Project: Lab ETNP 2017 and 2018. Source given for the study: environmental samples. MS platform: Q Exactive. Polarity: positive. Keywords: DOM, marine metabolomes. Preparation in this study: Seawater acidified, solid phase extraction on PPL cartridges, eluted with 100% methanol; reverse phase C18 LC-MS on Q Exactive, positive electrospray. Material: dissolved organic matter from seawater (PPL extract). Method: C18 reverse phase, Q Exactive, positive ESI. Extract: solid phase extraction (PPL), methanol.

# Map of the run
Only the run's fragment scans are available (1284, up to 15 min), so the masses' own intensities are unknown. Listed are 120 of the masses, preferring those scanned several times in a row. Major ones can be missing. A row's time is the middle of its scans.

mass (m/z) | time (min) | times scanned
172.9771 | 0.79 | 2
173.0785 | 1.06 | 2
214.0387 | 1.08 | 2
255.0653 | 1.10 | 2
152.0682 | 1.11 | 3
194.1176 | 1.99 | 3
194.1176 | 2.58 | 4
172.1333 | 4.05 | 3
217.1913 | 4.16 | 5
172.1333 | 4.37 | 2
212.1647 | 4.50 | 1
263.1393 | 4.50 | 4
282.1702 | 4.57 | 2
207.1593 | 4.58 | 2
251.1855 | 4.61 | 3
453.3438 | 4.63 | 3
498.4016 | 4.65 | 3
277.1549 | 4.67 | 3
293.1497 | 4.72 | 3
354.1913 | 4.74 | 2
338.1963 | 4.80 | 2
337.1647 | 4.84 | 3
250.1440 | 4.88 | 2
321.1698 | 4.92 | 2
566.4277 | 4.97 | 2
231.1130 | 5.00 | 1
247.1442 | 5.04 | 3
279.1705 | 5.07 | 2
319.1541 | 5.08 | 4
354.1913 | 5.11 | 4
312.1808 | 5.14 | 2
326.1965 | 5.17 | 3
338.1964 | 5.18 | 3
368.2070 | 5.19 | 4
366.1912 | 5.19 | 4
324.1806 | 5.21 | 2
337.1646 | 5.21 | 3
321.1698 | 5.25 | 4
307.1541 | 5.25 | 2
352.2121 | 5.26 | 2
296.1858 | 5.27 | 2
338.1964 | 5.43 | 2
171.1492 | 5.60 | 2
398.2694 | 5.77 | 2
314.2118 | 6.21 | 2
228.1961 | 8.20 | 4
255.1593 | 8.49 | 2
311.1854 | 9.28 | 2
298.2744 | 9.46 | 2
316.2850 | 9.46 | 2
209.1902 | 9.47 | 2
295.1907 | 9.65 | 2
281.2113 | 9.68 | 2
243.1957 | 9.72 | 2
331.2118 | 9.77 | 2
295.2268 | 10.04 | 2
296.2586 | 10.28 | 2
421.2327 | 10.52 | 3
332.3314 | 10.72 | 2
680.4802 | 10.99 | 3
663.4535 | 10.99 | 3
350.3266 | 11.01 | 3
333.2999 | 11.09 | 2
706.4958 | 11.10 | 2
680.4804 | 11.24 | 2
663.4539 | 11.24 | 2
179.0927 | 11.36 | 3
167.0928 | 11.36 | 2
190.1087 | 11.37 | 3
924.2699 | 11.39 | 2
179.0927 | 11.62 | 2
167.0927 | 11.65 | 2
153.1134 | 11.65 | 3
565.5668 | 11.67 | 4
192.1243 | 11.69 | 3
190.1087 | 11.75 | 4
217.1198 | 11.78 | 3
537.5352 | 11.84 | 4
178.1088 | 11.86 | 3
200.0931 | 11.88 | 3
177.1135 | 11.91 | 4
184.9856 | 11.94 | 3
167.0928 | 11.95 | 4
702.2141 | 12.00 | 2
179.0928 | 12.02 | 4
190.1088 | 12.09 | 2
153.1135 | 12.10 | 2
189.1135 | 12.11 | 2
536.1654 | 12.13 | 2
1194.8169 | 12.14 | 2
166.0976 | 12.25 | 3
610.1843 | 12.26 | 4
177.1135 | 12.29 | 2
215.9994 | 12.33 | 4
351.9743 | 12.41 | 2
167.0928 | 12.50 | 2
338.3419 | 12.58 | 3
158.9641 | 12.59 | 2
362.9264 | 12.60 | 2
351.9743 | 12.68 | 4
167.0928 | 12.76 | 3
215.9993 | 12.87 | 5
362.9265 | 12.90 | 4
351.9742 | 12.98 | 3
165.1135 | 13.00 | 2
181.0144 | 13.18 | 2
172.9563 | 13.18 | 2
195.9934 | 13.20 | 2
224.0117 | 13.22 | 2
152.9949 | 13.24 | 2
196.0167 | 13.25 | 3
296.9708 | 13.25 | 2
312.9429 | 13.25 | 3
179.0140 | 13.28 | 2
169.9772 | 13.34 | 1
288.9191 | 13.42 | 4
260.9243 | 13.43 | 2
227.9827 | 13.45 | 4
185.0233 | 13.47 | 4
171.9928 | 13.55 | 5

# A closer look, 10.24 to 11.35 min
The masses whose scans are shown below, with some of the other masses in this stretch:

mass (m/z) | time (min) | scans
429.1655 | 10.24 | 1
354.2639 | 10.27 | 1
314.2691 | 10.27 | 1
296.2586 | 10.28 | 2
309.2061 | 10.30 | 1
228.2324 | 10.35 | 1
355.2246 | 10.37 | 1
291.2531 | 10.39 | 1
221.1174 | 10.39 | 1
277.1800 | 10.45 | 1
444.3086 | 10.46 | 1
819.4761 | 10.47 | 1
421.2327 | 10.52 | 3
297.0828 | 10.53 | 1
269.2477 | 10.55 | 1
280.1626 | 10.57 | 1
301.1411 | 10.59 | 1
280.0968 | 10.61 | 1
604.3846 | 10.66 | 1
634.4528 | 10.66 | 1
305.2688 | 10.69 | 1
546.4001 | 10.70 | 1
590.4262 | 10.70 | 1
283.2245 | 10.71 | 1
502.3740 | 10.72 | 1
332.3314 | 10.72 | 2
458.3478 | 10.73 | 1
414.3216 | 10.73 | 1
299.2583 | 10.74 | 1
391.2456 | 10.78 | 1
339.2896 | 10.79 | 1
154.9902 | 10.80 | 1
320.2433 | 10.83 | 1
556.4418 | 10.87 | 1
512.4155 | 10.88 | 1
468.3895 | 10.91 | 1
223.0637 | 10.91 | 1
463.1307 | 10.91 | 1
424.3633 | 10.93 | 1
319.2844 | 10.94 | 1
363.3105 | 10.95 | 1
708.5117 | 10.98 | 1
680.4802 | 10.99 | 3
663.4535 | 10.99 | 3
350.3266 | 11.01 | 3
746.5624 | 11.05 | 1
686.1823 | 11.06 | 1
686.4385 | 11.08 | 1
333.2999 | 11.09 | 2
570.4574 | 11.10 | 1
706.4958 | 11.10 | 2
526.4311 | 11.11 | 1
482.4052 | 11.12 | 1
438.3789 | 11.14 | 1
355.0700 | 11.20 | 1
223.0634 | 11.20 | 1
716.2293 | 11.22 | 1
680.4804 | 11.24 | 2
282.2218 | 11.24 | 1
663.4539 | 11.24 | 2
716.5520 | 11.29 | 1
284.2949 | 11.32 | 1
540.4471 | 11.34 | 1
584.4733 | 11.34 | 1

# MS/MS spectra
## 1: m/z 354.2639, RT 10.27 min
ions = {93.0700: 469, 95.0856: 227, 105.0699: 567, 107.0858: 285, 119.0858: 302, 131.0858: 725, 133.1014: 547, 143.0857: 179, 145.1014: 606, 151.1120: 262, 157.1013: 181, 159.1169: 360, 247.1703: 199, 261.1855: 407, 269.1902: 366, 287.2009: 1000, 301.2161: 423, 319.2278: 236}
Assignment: C20H36NO4+; most likely C20H32O4 as [M+NH4]+. No structure assigned.

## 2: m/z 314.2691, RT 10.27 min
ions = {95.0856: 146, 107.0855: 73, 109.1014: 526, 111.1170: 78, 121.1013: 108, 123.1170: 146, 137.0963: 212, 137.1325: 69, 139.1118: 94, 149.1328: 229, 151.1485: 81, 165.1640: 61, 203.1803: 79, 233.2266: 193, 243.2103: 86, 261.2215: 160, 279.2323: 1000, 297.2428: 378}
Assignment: Composition C18H36NO3+; not identified further.

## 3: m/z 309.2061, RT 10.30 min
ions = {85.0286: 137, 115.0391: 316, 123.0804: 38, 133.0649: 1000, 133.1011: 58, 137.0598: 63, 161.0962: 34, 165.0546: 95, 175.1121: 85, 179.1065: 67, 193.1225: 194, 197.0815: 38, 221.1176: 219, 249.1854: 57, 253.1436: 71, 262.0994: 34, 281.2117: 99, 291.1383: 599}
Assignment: Composition C18H29O4+; not identified further.

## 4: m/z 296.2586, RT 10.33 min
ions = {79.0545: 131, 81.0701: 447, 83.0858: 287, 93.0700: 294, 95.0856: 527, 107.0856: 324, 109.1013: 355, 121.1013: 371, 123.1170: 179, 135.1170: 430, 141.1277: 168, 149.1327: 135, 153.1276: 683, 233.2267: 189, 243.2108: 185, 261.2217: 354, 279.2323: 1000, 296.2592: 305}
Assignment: Composition C18H34NO2+; not identified further.

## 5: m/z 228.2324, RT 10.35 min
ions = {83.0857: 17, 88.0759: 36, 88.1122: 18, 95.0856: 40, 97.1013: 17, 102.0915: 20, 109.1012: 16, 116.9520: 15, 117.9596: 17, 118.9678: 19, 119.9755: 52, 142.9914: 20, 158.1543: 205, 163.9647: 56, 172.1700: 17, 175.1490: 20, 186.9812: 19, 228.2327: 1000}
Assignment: C14H30NO+; most likely C14H29NO as [M+H]+. No structure assigned.
Chance of each structure for C14H29NO [M+H]+:
- N-pentylnonanamide, CCCCCCCCC(=O)NCCCCC: 0.13
- CCCCCCCCC(=O)NCC(C)CC (in silico): 0.03
- something else: 0.84

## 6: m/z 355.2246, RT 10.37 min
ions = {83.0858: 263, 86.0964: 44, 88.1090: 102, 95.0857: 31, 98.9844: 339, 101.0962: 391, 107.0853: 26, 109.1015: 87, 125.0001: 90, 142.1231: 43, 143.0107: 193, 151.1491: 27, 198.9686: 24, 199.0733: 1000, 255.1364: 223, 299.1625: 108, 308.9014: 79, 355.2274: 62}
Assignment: C16H36O6P+; most likely C16H35O6P as [M+H]+. No structure assigned.
Chance of each structure for C16H35O6P [M+H]+:
- CCCCOCCOP(=O)(OCCCC)OCCOCCCC (in silico): 0.22
- something else: 0.78

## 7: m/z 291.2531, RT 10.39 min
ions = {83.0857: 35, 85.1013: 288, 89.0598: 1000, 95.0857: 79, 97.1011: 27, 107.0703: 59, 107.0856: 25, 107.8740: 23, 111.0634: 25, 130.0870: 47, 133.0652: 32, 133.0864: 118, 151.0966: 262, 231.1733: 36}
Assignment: C16H35O4+; most likely C16H34O4 as [M+H]+. No structure assigned. Class: Organooxygen compounds.

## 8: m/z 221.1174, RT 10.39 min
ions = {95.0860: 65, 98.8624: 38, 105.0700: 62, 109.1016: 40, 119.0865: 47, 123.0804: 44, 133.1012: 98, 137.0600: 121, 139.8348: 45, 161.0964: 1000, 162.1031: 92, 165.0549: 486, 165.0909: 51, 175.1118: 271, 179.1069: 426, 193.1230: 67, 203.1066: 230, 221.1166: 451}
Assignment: Composition C13H17O3+; not identified further.

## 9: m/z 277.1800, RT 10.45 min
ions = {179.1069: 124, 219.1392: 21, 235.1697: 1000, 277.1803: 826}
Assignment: C17H25O3+; most likely C17H24O3 as [M+H]+. No structure assigned.
Chance of each structure for C17H24O3 [M+H]+:
- (3,6-ditert-butyl-2-formylphenyl) acetate, CC(=O)Oc1c(C(C)(C)C)ccc(C(C)(C)C)c1C=O: 0.09
- (2,6-ditert-butyl-4-formylphenyl) acetate, CC(=O)Oc1c(C(C)(C)C)cc(C=O)cc1C(C)(C)C: 0.04
- CC(=O)OC=C1C=C(C(C)(C)C)C(=O)C(C(C)(C)C)=C1: 0.03
- something else: 0.84

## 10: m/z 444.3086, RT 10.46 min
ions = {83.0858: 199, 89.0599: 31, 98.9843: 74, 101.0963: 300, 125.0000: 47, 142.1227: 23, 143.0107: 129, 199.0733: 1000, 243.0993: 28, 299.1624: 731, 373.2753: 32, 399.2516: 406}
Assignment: C20H47NO7P+; most likely C20H43O7P as [M+NH4]+. No structure assigned.
Chance of each structure for C20H43O7P [M+NH4]+:
- CCCCCCOCCOP(=O)(OCCOCCCC)OCCOCCCC (in silico): 0.10
- something else: 0.90

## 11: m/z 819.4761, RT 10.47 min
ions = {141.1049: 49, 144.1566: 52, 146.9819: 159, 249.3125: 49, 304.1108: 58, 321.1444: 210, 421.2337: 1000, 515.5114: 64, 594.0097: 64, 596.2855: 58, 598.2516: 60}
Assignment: Composition C36H78NaO14P2+; not identified further.

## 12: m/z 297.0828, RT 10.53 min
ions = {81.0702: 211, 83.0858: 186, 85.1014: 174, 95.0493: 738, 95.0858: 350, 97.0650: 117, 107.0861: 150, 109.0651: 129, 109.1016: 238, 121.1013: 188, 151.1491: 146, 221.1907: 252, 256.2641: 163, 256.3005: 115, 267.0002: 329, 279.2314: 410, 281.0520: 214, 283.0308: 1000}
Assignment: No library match. Formula: undetermined. Small ions: 95.0858 C7H11+, 95.0493 C6H7O+, 85.1014 C6H13+, 83.0858 C6H11+, 81.0702 C6H9+.

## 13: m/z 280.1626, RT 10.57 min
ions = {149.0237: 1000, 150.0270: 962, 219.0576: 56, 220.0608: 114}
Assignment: Composition C16H23O4+; not identified further. The selected precursor is its M+1 isotope peak.

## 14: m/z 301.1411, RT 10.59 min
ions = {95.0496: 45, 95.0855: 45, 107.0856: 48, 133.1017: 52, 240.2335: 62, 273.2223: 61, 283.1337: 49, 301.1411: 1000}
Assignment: Best ion formula, uncertain: C16H22NaO4+.
Chance of each structure for C16H22O4 [M+Na]+:
- CC1(C)C(O)CCC2(C)C1CC(=O)CC21C=CC(=O)O1: 0.14
- CC1(C)CCC(O)C2(C)C1CC(=O)CC21C=CC(=O)O1: 0.03
- something else: 0.83

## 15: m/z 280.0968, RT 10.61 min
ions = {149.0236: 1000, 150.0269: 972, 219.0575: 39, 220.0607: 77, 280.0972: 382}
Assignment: Composition C18H16OP+; not identified further. The selected precursor is its M+1 isotope peak.

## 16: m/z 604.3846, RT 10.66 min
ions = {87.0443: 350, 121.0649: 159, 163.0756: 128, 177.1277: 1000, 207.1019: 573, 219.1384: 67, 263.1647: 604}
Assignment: Likely Cc1cc(CCC(=O)OCCOCCOCCOC(=O)CCc2cc(C)c(O)c(C(C)(C)C)c2)cc(C(C)(C)C)c1O (C34H50O8, [M+NH4]+).
Chance of each structure for C34H50O8 [M+NH4]+:
- Cc1cc(CCC(=O)OCCOCCOCCOC(=O)CCc2cc(C)c(O)c(C(C)(C)C)c2)cc(C(C)(C)C)c1O: 0.85
- something else: 0.15

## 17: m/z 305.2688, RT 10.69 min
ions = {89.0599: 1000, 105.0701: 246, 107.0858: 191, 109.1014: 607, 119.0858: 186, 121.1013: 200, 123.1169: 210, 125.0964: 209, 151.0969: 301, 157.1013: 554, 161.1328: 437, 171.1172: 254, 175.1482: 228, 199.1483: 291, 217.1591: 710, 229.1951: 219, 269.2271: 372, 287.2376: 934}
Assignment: [M+H]+ of C17H36O4; a weak lead is 2-[2-(2-undecoxyethoxy)ethoxy]ethanol, CCCCCCCCCCCOCCOCCOCCO or something close to it.

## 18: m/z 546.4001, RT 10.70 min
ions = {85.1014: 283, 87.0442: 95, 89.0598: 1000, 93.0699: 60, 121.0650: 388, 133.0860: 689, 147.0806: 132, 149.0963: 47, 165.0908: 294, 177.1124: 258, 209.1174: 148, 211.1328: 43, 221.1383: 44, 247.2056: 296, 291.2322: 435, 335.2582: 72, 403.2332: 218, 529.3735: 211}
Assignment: [M+NH4]+ of C29H52O8; a weak lead is CCCCCCCCCc1ccc(OCCOCCOCCOCCOCCOCCOCCO)cc1 or something close to it. Class: Benzene and substituted derivatives.
Chance of each structure for C29H52O8 [M+NH4]+:
- CCCCCCCCCc1ccc(OCCOCCOCCOCCOCCOCCOCCO)cc1: 0.22
- CCCCCCC(C)(C)c1ccc(OCCOCCOCCOCCOCCOCCOCCO)cc1: 0.18
- something else: 0.60

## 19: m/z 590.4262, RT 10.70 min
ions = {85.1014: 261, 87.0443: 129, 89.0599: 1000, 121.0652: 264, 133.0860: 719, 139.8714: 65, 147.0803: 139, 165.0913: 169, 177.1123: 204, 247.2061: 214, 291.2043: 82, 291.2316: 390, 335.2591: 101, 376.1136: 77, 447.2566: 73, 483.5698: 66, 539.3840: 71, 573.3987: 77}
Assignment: [M+NH4]+ of C31H56O9; a weak lead is CCCCCCCCCc1ccc(OCCOCCOCCOCCOCCOCCOCCOCCO)cc1 or something close to it.
Chance of each structure for C31H56O9 [M+NH4]+:
- CCCCCCCCCc1ccc(OCCOCCOCCOCCOCCOCCOCCOCCO)cc1: 0.30
- CCCCCCC(C)(C)c1ccc(OCCOCCOCCOCCOCCOCCOCCOCCO)cc1: 0.20
- something else: 0.50

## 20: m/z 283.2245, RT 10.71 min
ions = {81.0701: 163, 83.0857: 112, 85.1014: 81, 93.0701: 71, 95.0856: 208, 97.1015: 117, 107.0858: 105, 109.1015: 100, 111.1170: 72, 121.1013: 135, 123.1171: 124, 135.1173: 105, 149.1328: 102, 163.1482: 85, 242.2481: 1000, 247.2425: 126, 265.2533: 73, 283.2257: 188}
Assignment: Best ion formula, uncertain: C17H31O3+.

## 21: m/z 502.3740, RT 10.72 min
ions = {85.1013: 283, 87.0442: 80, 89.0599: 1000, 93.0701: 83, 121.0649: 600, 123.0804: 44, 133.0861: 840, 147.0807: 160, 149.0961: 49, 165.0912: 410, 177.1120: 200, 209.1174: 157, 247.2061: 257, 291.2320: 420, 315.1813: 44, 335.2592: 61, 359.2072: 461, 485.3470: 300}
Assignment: C27H52NO7+; most likely C27H48O7 as [M+NH4]+. No structure assigned.
Chance of each structure for C27H48O7 [M+NH4]+:
- CCCCCCC(C)(C)c1ccc(OCCOCCOCCOCCOCCOCCO)cc1: 0.21
- CCCCCCCCCc1ccc(OCCOCCOCCOCCOCCOCCO)cc1: 0.14
- something else: 0.65

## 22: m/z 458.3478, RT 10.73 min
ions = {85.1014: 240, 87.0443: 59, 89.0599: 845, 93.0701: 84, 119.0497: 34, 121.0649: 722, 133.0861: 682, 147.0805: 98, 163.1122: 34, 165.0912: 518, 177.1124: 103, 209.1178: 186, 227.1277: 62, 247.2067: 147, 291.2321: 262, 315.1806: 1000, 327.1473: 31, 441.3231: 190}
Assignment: C25H48NO6+; most likely C25H44O6 as [M+NH4]+. No structure assigned.
Chance of each structure for C25H44O6 [M+NH4]+:
- CCCCCCC(C)(C)c1ccc(OCCOCCOCCOCCOCCO)cc1: 0.28
- CCCCCCCCCc1ccc(OCCOCCOCCOCCOCCO)cc1: 0.14
- something else: 0.58

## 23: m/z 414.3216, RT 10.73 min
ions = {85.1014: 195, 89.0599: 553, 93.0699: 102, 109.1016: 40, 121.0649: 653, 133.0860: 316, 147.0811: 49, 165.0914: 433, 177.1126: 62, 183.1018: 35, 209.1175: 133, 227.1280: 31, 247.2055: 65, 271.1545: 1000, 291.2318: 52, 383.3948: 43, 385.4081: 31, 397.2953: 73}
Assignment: C23H44NO5+; most likely C23H40O5 as [M+NH4]+. No structure assigned.

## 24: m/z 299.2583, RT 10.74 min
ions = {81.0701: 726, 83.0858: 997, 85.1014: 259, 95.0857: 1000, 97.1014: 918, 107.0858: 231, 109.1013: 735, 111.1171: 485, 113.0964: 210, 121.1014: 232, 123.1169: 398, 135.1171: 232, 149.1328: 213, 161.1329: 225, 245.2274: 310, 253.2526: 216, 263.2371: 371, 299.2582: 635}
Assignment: Composition C18H35O3+; not identified further.

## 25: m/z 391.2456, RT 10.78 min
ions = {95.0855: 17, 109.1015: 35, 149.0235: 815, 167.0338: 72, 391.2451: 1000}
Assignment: Best ion formula, uncertain: C21H36NaO5+.

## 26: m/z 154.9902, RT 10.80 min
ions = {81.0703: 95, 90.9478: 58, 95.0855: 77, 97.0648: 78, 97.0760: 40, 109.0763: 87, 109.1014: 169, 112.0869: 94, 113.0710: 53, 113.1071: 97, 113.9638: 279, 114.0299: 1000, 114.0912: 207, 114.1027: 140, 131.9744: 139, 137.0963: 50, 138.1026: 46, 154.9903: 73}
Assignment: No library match. Formula: undetermined.

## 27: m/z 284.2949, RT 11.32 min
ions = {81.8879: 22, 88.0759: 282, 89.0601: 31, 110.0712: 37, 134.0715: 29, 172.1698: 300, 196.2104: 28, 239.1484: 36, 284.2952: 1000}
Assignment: C18H38NO+; most likely C18H37NO as [M+H]+. No structure assigned.

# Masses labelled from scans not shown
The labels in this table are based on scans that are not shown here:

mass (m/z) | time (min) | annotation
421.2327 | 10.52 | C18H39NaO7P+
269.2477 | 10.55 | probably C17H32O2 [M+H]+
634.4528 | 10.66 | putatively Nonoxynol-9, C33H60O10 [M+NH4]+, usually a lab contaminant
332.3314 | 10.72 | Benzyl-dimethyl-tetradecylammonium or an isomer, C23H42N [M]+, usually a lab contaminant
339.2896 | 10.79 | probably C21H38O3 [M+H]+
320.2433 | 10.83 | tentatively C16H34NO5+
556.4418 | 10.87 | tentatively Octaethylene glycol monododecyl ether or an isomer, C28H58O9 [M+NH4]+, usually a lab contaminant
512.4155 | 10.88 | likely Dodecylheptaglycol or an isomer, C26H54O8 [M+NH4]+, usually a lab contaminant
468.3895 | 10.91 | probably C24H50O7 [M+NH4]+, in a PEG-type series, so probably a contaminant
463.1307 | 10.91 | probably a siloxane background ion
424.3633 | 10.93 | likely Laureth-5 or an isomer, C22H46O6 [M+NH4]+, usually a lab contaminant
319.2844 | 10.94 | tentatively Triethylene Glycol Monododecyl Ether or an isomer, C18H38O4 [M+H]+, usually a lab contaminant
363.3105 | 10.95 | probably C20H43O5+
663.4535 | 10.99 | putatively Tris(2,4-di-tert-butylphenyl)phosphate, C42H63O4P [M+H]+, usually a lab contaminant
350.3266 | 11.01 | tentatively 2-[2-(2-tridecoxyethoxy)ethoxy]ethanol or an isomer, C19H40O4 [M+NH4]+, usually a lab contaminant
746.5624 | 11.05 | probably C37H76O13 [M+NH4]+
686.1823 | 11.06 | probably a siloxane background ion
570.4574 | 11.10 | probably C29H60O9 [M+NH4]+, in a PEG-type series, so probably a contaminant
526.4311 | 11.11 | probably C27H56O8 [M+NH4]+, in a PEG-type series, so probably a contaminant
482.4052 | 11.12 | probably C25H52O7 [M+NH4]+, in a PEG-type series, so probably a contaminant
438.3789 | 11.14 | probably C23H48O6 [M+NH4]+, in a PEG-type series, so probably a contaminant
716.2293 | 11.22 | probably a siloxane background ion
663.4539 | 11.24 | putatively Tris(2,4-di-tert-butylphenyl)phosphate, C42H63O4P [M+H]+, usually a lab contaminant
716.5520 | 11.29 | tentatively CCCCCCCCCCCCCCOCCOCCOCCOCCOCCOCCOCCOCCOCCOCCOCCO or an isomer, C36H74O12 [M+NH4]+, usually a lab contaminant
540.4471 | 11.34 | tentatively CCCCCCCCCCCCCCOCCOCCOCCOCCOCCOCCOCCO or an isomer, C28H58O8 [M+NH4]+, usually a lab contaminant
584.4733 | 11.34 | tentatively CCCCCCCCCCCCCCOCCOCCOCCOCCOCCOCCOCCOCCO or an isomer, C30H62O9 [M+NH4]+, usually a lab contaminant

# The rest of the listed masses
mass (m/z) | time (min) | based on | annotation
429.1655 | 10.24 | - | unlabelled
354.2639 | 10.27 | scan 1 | probably C20H32O4 [M+NH4]+
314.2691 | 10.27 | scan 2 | C18H36NO3+
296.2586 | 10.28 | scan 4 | C18H34NO2+
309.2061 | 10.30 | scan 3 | C18H29O4+
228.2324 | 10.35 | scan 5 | probably C14H29NO [M+H]+
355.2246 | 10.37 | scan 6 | probably C16H35O6P [M+H]+
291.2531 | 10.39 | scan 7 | probably C16H34O4 [M+H]+
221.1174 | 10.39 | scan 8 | C13H17O3+
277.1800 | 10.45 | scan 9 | probably C17H24O3 [M+H]+
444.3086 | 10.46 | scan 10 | probably C20H43O7P [M+NH4]+
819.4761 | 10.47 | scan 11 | C36H78NaO14P2+
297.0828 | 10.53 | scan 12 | unlabelled
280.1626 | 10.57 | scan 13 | perhaps an isotope peak of C16H23O4+
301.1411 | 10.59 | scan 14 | tentatively C16H22NaO4+
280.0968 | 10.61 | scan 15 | perhaps an isotope peak of C18H16OP+
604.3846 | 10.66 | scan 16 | likely Cc1cc(CCC(=O)OCCOCCOCCOC(=O)CCc2cc(C)c(O)c(C(C)(C)C)c2)cc(C(C)(C)C)c1O, C34H50O8 [M+NH4]+, usually a lab contaminant
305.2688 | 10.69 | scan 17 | tentatively 2-[2-(2-undecoxyethoxy)ethoxy]ethanol or an isomer, C17H36O4 [M+H]+, usually a lab contaminant
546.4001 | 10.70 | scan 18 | tentatively CCCCCCCCCc1ccc(OCCOCCOCCOCCOCCOCCOCCO)cc1 or an isomer, C29H52O8 [M+NH4]+, usually a lab contaminant
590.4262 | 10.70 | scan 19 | tentatively CCCCCCCCCc1ccc(OCCOCCOCCOCCOCCOCCOCCOCCO)cc1 or an isomer, C31H56O9 [M+NH4]+, usually a lab contaminant
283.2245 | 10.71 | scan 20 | tentatively C17H31O3+
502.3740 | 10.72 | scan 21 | probably C27H48O7 [M+NH4]+, in a PEG-type series, so probably a contaminant
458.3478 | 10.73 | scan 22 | probably C25H44O6 [M+NH4]+, in a PEG-type series, so probably a contaminant
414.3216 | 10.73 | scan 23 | probably C23H40O5 [M+NH4]+, in a PEG-type series, so probably a contaminant
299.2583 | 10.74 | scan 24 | C18H35O3+
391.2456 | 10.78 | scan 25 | tentatively C21H36NaO5+
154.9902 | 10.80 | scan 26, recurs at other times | unlabelled (perhaps background, or a peak's tail)
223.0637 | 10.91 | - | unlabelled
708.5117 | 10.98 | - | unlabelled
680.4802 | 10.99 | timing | probably [M+NH4]+ of the molecule that gives 663.4535 (putatively Tris(2,4-di-tert-butylphenyl)phosphate), usually a lab contaminant
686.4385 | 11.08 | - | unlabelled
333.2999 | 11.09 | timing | probably [M+H]+ of the molecule that gives 350.3266 (tentatively 2-[2-(2-tridecoxyethoxy)ethoxy]ethanol or an isomer), usually a lab contaminant
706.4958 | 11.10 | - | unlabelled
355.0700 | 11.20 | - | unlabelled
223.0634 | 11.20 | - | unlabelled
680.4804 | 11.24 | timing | probably [M+NH4]+ of the molecule that gives 663.4539 (putatively Tris(2,4-di-tert-butylphenyl)phosphate), usually a lab contaminant
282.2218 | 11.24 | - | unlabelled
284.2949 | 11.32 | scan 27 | probably C18H37NO [M+H]+

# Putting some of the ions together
- At 10.99 min, 2 masses probably come from one molecule, putatively Tris(2,4-di-tert-butylphenyl)phosphate (C42H63O4P), usually a lab contaminant: 663.4535 [M+H]+ and 680.4802 [M+NH4]+.
- At 11.01 min, 2 masses probably come from one molecule, tentatively 2-[2-(2-tridecoxyethoxy)ethoxy]ethanol or an isomer (C19H40O4), usually a lab contaminant: 350.3266 [M+NH4]+ and 333.2999 [M+H]+.
- At 11.24 min, 2 masses probably come from one molecule, putatively Tris(2,4-di-tert-butylphenyl)phosphate (C42H63O4P), usually a lab contaminant: 663.4539 [M+H]+ and 680.4804 [M+NH4]+.